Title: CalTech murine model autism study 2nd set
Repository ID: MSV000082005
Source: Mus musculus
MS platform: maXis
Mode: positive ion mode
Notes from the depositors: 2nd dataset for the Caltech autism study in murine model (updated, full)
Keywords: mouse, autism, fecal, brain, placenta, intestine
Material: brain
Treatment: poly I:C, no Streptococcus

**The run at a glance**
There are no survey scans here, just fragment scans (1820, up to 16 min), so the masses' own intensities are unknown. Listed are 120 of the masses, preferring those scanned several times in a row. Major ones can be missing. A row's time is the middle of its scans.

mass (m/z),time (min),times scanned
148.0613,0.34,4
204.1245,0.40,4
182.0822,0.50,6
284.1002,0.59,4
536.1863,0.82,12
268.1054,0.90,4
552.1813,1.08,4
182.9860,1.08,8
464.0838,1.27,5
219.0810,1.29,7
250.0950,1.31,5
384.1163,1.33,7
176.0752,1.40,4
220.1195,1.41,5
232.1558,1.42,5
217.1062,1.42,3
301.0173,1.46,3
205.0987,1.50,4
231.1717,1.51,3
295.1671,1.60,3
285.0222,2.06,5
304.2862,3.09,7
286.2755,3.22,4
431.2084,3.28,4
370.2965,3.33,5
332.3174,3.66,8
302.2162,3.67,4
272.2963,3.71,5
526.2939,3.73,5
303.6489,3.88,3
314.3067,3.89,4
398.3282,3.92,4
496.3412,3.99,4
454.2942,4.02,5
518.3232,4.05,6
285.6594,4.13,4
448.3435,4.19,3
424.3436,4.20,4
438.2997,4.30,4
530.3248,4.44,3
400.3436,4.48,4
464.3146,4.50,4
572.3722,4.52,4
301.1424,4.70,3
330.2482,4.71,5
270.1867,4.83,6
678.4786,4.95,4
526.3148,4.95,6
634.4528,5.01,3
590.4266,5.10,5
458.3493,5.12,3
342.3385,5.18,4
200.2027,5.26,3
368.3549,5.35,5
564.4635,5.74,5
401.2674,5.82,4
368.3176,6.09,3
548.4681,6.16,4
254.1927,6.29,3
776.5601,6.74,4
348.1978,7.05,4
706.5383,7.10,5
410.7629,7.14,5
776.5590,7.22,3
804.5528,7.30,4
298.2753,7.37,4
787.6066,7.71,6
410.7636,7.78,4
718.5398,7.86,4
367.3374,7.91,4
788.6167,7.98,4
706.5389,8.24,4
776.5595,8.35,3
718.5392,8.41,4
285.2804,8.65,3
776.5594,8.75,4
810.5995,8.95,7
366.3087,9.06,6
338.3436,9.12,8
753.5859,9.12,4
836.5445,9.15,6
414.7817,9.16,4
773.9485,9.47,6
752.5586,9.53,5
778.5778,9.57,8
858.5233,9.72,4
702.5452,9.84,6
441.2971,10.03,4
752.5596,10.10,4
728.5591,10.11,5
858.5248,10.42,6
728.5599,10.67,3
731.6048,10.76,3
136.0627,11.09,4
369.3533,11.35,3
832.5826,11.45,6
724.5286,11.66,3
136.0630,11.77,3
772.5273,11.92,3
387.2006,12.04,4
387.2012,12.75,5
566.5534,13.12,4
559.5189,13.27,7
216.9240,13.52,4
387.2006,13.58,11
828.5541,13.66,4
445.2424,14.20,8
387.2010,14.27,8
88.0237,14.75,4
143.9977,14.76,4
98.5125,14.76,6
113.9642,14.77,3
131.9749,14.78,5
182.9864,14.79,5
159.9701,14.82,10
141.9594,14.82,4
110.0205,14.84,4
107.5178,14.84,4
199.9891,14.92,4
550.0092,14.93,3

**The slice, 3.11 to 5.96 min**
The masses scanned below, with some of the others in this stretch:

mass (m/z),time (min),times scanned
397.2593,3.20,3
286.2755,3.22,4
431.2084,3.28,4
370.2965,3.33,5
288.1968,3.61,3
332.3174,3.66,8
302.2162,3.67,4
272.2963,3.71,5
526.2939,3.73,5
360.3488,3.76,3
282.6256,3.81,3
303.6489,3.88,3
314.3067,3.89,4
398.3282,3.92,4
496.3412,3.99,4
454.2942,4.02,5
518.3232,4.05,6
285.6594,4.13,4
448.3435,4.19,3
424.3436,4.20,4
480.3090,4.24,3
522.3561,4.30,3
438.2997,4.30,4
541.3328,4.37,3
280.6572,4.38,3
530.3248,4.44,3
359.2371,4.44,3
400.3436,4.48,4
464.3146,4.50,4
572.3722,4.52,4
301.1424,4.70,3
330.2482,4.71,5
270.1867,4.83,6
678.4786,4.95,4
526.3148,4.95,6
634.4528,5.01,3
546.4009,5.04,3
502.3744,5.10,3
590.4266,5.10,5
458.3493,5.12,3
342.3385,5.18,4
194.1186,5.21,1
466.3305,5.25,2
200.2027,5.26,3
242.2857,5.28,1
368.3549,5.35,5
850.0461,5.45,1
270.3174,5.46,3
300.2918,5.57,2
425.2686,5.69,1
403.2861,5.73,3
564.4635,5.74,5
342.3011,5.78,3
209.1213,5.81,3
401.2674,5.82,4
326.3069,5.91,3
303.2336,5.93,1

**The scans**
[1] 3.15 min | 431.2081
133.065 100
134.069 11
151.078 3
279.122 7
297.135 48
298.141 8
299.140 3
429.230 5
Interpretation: Ion C24H31O7+, likely [M+H]+ of C24H30O7; structure open.
Assigned peaks: 133.065 = C9H9O+; 279.122 = C15H19O5+; 297.135 = C15H21O6+

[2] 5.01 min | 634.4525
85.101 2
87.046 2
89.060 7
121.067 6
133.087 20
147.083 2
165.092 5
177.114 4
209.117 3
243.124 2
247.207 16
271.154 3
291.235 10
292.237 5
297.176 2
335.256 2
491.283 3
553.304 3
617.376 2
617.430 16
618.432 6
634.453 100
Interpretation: Tentatively Nonoxynol-9, CCCCCCCCCc1ccc(OCCOCCOCCOCCOCCOCCOCCOCCOCCO)cc1 (C33H60O10, [M+NH4]+).
Chance of each structure for C33H60O10 [M+NH4]+: Nonoxynol-9, CCCCCCCCCc1ccc(OCCOCCOCCOCCOCCOCCOCCOCCOCCO)cc1 (0.51); CCC(C)CCC(CC)c1ccc(OCCOCCOCCOCCOCCOCCOCCOCCOCCO)cc1 (0.07); CCC(C)CC(C)(CC)c1ccc(OCCOCCOCCOCCOCCOCCOCCOCCOCCO)cc1 (0.06); CCCCCCC(C)(C)c1ccc(OCCOCCOCCOCCOCCOCCOCCOCCOCCO)cc1 (0.05); something else (0.31)
Assigned peaks: 85.101 = C6H13+; 89.060 = C4H9O2+; 133.087 = C6H13O3+; 165.092 = C10H13O2+; 177.114 = C8H17O4+; 209.117 = C12H17O3+; 243.124 = C12H19O5+; 247.207 = C17H27O+; 271.154 = C14H23O5+; 491.283 = C24H43O10+; 617.430 = C33H61O10+ loss of NH3; 634.453 = precursor

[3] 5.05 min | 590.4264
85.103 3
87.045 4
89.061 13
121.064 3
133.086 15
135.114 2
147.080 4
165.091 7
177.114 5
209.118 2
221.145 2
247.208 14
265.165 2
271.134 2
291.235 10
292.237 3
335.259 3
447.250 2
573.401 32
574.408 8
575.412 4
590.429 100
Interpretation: Ion C31H60NO9+, likely [M+NH4]+ of C31H56O9; structure open.
Chance of each structure for C31H56O9 [M+NH4]+: CCCCCCC(C)(C)c1ccc(OCCOCCOCCOCCOCCOCCOCCOCCO)cc1 (0.19); CCCCCCCCCc1ccc(OCCOCCOCCOCCOCCOCCOCCOCCO)cc1 (0.18); something else (0.63)
Assigned peaks: 85.103 = C6H13+; 87.045 = C4H7O2+; 121.064 = C8H9O+; 147.080 = C10H11O+; 165.091 = C10H13O2+; 209.118 = C12H17O3+; 247.208 = C17H27O+; 265.165 = C12H25O6+; 271.134 = C17H19O3+; 291.235 = C19H31O2+; 573.401 = C31H57O9+ loss of NH3; 590.429 = precursor

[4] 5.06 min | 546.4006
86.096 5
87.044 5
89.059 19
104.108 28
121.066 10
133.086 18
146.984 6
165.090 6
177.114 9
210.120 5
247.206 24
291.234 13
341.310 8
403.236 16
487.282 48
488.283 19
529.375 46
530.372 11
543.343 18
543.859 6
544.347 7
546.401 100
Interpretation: Ion formula C29H56NO8+; adduct and structure open. This scan alone may not settle the call.
Assigned peaks: 87.044 = C4H7O2+; 121.066 = C8H9O+; 247.206 = C17H27O+; 291.234 = C19H31O2+; 403.236 = C20H35O8+; 529.375 = C29H53O8+ loss of NH3; 530.372 = C28H52NO8+ loss of CH4; 546.401 = precursor

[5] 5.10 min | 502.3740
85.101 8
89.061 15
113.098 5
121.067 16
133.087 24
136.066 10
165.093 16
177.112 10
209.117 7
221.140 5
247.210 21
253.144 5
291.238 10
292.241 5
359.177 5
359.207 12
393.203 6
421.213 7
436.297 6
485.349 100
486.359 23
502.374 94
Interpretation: Tentative composition C27H52NO7+.
Chance of each structure for C27H48O7 [M+NH4]+: CCCCCCCCCc1ccc(OCCOCCOCCOCCOCCOCCO)cc1 (0.38); CCCCCCCCCc1ccccc1OCCOCCOCCOCCOCCOCCO (0.07); something else (0.55)
Assigned peaks: 85.101 = C6H13+; 209.117 = C12H17O3+; 253.144 = C14H21O4+; 359.207 = C18H31O7+; 485.349 = C27H49O7+ loss of NH3; 502.374 = precursor

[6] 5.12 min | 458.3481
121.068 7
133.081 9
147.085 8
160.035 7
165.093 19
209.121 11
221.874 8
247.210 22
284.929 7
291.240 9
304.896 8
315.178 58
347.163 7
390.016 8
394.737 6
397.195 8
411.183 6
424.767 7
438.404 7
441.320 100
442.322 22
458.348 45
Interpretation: Ion formula C25H48NO6+; adduct and structure open. This scan alone may not settle the call.

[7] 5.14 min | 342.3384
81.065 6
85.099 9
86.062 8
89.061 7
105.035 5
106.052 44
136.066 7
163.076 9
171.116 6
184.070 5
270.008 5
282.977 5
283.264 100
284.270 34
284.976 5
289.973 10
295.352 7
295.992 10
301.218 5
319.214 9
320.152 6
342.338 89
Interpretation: Tentative composition C21H44NO2+.
Assigned peaks: 283.264 = C18H35O2+ loss of C3H9N; 342.338 = precursor

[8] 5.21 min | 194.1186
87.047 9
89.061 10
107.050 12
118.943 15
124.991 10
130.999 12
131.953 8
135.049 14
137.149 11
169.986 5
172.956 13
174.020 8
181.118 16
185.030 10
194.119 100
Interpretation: Tentative composition C11H16NO2+. This scan alone may not settle the call.

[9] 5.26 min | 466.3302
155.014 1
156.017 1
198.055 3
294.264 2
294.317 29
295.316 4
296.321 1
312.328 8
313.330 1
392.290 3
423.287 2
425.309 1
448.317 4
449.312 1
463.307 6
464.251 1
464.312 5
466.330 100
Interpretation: A weak lead: LPE O-18:1, C23H48NO6P, [M+H]+. This scan alone may not settle the call.
Assigned peaks: 294.317 = C20H40N+; 312.328 = C20H42NO+; 423.287 = C21H44O6P+ loss of C2H5N; 466.330 = precursor

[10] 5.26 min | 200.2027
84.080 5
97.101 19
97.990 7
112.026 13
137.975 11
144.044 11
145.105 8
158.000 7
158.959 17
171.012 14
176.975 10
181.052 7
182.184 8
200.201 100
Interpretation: Tentative composition C12H26NO+. This scan alone may not settle the call.

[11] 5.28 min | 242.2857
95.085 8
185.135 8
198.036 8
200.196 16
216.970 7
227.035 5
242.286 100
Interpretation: Tentative composition C16H36N+. This scan alone may not settle the call.

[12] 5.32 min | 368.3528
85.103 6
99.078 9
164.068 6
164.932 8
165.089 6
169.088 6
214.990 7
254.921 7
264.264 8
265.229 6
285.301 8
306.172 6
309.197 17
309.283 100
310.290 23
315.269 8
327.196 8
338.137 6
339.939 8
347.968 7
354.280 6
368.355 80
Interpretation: Tentative composition C23H46NO2+. Much of the strong signal is not assigned to this ion.

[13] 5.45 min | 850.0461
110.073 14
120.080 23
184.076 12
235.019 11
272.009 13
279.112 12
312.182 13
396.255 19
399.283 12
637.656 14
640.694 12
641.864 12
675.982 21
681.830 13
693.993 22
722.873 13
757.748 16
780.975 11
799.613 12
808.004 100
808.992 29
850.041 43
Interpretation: Losses from the precursor: C3H6 to 808.004.

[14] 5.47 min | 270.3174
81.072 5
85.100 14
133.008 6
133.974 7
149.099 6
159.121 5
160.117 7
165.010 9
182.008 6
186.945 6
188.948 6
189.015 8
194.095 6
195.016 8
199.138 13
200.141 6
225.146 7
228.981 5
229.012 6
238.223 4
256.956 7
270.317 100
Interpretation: Tentative composition C18H40N+.

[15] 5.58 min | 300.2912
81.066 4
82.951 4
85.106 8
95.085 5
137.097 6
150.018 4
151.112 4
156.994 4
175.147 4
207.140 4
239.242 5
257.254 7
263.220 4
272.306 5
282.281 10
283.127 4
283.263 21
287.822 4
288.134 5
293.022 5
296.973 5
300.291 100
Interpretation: Likely Palmitoylethanolamide, CCCCCCCCCCCCCCCC(=O)NCCO or a close isomer (C18H37NO2, [M+H]+).

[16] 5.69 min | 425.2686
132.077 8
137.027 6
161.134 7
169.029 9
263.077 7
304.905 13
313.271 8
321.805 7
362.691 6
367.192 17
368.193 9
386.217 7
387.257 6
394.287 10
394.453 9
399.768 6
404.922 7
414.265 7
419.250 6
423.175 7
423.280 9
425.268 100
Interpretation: Tentative composition C20H42O7P+. This scan alone may not settle the call.

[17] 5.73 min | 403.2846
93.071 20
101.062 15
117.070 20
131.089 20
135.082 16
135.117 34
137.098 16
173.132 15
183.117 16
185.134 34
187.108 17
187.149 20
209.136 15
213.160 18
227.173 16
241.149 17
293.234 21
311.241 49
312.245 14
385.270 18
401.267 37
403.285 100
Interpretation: Ion formula C25H39O4+; adduct and structure open.

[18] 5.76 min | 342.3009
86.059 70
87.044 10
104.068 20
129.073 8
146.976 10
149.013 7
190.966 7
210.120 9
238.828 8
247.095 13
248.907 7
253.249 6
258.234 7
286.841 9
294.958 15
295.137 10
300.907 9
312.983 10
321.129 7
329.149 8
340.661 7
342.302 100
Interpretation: Ion formula C20H40NO3+; adduct and structure open.

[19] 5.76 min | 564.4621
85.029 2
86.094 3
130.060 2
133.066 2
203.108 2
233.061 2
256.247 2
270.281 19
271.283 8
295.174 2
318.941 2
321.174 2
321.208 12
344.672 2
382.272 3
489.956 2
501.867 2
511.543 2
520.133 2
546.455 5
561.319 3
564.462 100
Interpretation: Losses from the precursor: H2O to 546.455. Low-mass fragments fit 85.029 C4H5O2+.

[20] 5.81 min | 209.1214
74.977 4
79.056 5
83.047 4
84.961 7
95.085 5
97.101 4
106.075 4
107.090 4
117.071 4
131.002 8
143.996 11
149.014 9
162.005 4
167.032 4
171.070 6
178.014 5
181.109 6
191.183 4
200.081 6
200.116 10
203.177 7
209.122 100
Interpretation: No annotation.

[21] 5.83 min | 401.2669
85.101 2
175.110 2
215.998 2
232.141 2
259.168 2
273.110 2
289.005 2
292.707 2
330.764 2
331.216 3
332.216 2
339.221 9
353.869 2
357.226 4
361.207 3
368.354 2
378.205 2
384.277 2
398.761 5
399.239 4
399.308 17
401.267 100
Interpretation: Tentative composition C23H38NaO4+. This ion alone may not settle the call.

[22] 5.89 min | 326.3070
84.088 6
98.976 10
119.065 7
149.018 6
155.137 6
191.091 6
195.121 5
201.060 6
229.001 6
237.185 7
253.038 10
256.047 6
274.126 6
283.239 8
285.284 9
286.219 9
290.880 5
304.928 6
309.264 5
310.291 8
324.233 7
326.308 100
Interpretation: Tentative composition C20H40NO2+.

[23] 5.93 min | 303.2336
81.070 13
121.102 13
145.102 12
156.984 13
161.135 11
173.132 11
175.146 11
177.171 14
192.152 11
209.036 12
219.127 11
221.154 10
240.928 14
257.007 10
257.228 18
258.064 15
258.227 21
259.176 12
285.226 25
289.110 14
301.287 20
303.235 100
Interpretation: Tentative composition C20H31O2+.

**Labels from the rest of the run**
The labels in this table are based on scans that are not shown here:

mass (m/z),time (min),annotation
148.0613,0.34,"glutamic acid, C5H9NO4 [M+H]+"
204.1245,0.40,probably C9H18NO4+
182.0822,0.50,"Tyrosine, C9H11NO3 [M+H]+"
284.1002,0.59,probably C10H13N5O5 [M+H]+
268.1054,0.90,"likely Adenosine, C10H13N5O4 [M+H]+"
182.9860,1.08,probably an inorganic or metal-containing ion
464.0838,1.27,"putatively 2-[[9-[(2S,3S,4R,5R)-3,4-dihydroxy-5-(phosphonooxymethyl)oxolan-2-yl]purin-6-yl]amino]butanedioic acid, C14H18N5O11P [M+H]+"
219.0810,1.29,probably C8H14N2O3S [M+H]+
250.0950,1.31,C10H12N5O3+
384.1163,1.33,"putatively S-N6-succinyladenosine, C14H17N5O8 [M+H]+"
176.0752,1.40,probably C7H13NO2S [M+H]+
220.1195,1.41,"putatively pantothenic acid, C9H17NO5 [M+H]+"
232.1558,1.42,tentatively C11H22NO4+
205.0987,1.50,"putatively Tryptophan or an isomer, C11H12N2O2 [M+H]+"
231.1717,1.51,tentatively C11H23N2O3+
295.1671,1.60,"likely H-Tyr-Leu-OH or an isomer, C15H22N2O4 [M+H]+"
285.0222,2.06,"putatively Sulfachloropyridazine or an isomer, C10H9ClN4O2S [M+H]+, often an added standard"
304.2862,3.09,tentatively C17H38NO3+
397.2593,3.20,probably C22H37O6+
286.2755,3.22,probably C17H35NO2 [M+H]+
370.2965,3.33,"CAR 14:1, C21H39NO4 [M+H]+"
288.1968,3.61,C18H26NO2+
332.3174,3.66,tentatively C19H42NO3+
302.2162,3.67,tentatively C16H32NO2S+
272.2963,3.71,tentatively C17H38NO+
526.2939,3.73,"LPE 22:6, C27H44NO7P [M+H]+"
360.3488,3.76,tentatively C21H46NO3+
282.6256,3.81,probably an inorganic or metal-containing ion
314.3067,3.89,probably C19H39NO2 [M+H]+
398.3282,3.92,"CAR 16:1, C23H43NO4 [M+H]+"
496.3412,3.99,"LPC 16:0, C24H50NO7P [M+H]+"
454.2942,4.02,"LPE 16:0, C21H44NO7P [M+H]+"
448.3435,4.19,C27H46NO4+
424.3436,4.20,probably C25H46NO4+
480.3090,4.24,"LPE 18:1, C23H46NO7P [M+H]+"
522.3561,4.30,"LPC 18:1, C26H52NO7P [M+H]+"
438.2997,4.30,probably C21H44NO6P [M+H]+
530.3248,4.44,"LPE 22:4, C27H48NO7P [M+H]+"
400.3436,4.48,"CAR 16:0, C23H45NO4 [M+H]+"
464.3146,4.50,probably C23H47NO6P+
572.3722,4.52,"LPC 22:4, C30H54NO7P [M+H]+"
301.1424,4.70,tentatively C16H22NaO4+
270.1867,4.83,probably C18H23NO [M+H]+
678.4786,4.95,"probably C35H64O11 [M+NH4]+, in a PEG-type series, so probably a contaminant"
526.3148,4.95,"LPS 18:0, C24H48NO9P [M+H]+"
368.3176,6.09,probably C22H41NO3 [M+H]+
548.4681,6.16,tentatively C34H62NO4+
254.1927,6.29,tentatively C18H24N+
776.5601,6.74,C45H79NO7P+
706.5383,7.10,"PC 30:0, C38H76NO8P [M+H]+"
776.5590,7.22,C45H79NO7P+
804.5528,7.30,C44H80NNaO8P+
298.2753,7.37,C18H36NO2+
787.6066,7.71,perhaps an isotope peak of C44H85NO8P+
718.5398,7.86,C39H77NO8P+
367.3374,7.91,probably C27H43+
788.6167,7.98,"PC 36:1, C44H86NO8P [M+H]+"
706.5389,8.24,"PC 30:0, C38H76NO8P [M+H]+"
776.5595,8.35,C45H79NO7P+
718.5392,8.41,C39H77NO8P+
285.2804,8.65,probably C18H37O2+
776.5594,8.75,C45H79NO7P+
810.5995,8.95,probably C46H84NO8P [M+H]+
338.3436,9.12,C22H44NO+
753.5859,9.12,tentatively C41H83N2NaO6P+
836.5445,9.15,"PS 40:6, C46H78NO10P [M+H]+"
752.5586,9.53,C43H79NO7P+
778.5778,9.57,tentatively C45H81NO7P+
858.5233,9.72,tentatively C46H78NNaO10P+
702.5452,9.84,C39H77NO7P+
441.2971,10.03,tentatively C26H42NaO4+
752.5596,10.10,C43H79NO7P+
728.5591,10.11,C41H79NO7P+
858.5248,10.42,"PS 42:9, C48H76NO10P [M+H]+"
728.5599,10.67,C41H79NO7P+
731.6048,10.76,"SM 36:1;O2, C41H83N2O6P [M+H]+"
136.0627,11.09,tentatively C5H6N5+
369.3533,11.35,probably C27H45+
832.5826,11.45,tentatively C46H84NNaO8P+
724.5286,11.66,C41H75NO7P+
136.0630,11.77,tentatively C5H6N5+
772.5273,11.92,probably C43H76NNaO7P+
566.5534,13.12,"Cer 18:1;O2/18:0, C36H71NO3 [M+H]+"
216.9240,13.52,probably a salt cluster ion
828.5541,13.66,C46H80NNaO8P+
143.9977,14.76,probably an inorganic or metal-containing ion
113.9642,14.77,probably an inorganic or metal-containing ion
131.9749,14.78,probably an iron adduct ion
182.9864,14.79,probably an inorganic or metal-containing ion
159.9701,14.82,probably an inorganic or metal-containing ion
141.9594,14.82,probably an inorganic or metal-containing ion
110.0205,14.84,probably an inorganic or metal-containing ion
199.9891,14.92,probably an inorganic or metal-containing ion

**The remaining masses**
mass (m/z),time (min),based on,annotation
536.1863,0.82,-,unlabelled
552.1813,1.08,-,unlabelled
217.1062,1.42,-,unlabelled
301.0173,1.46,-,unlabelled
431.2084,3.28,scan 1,probably C24H30O7 [M+H]+
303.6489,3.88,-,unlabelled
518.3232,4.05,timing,probably [M+Na]+ of the molecule that gives 496.3412 (LPC 16:0)
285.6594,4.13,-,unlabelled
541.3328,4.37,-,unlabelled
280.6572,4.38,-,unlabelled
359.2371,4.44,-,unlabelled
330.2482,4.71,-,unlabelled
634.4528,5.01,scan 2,"tentatively Nonoxynol-9, C33H60O10 [M+NH4]+, usually a lab contaminant"
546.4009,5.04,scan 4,"probably C29H56NO8+, in a PEG-type series, so probably a contaminant"
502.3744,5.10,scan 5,"tentatively C27H52NO7+, in a PEG-type series, so probably a contaminant"
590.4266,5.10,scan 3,"probably C31H56O9 [M+NH4]+, in a PEG-type series, so probably a contaminant"
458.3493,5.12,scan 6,"probably C25H48NO6+, in a PEG-type series, so probably a contaminant"
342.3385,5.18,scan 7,tentatively C21H44NO2+
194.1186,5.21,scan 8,tentatively C11H16NO2+
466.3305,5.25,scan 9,"tentatively LPE O-18:1, C23H48NO6P [M+H]+"
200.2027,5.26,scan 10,tentatively C12H26NO+
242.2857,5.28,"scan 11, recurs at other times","tentatively C16H36N+ (perhaps background, or a peak's tail)"
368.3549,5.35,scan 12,tentatively C23H46NO2+ (the spectrum may be mixed)
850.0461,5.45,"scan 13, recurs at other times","unlabelled (perhaps background, or a peak's tail)"
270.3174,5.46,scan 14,tentatively C18H40N+
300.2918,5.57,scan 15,"likely Palmitoylethanolamide or an isomer, C18H37NO2 [M+H]+"
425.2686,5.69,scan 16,tentatively C20H42O7P+
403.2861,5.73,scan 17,probably C25H39O4+
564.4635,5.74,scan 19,unlabelled
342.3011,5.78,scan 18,probably C20H40NO3+
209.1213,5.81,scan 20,unlabelled
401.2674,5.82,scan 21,tentatively C23H38NaO4+
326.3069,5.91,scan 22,tentatively C20H40NO2+
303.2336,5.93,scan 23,tentatively C20H31O2+
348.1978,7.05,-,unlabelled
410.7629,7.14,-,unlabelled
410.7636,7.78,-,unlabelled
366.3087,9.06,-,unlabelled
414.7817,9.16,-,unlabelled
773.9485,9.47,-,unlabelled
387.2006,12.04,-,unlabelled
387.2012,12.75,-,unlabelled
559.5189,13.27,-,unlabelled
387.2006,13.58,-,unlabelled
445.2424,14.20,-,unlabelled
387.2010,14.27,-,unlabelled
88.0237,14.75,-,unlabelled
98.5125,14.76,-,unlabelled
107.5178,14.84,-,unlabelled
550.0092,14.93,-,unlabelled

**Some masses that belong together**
- At 3.99 min, 2 masses probably come from one molecule, LPC 16:0 (C24H50NO7P): 496.3412 [M+H]+ and 518.3232 [M+Na]+.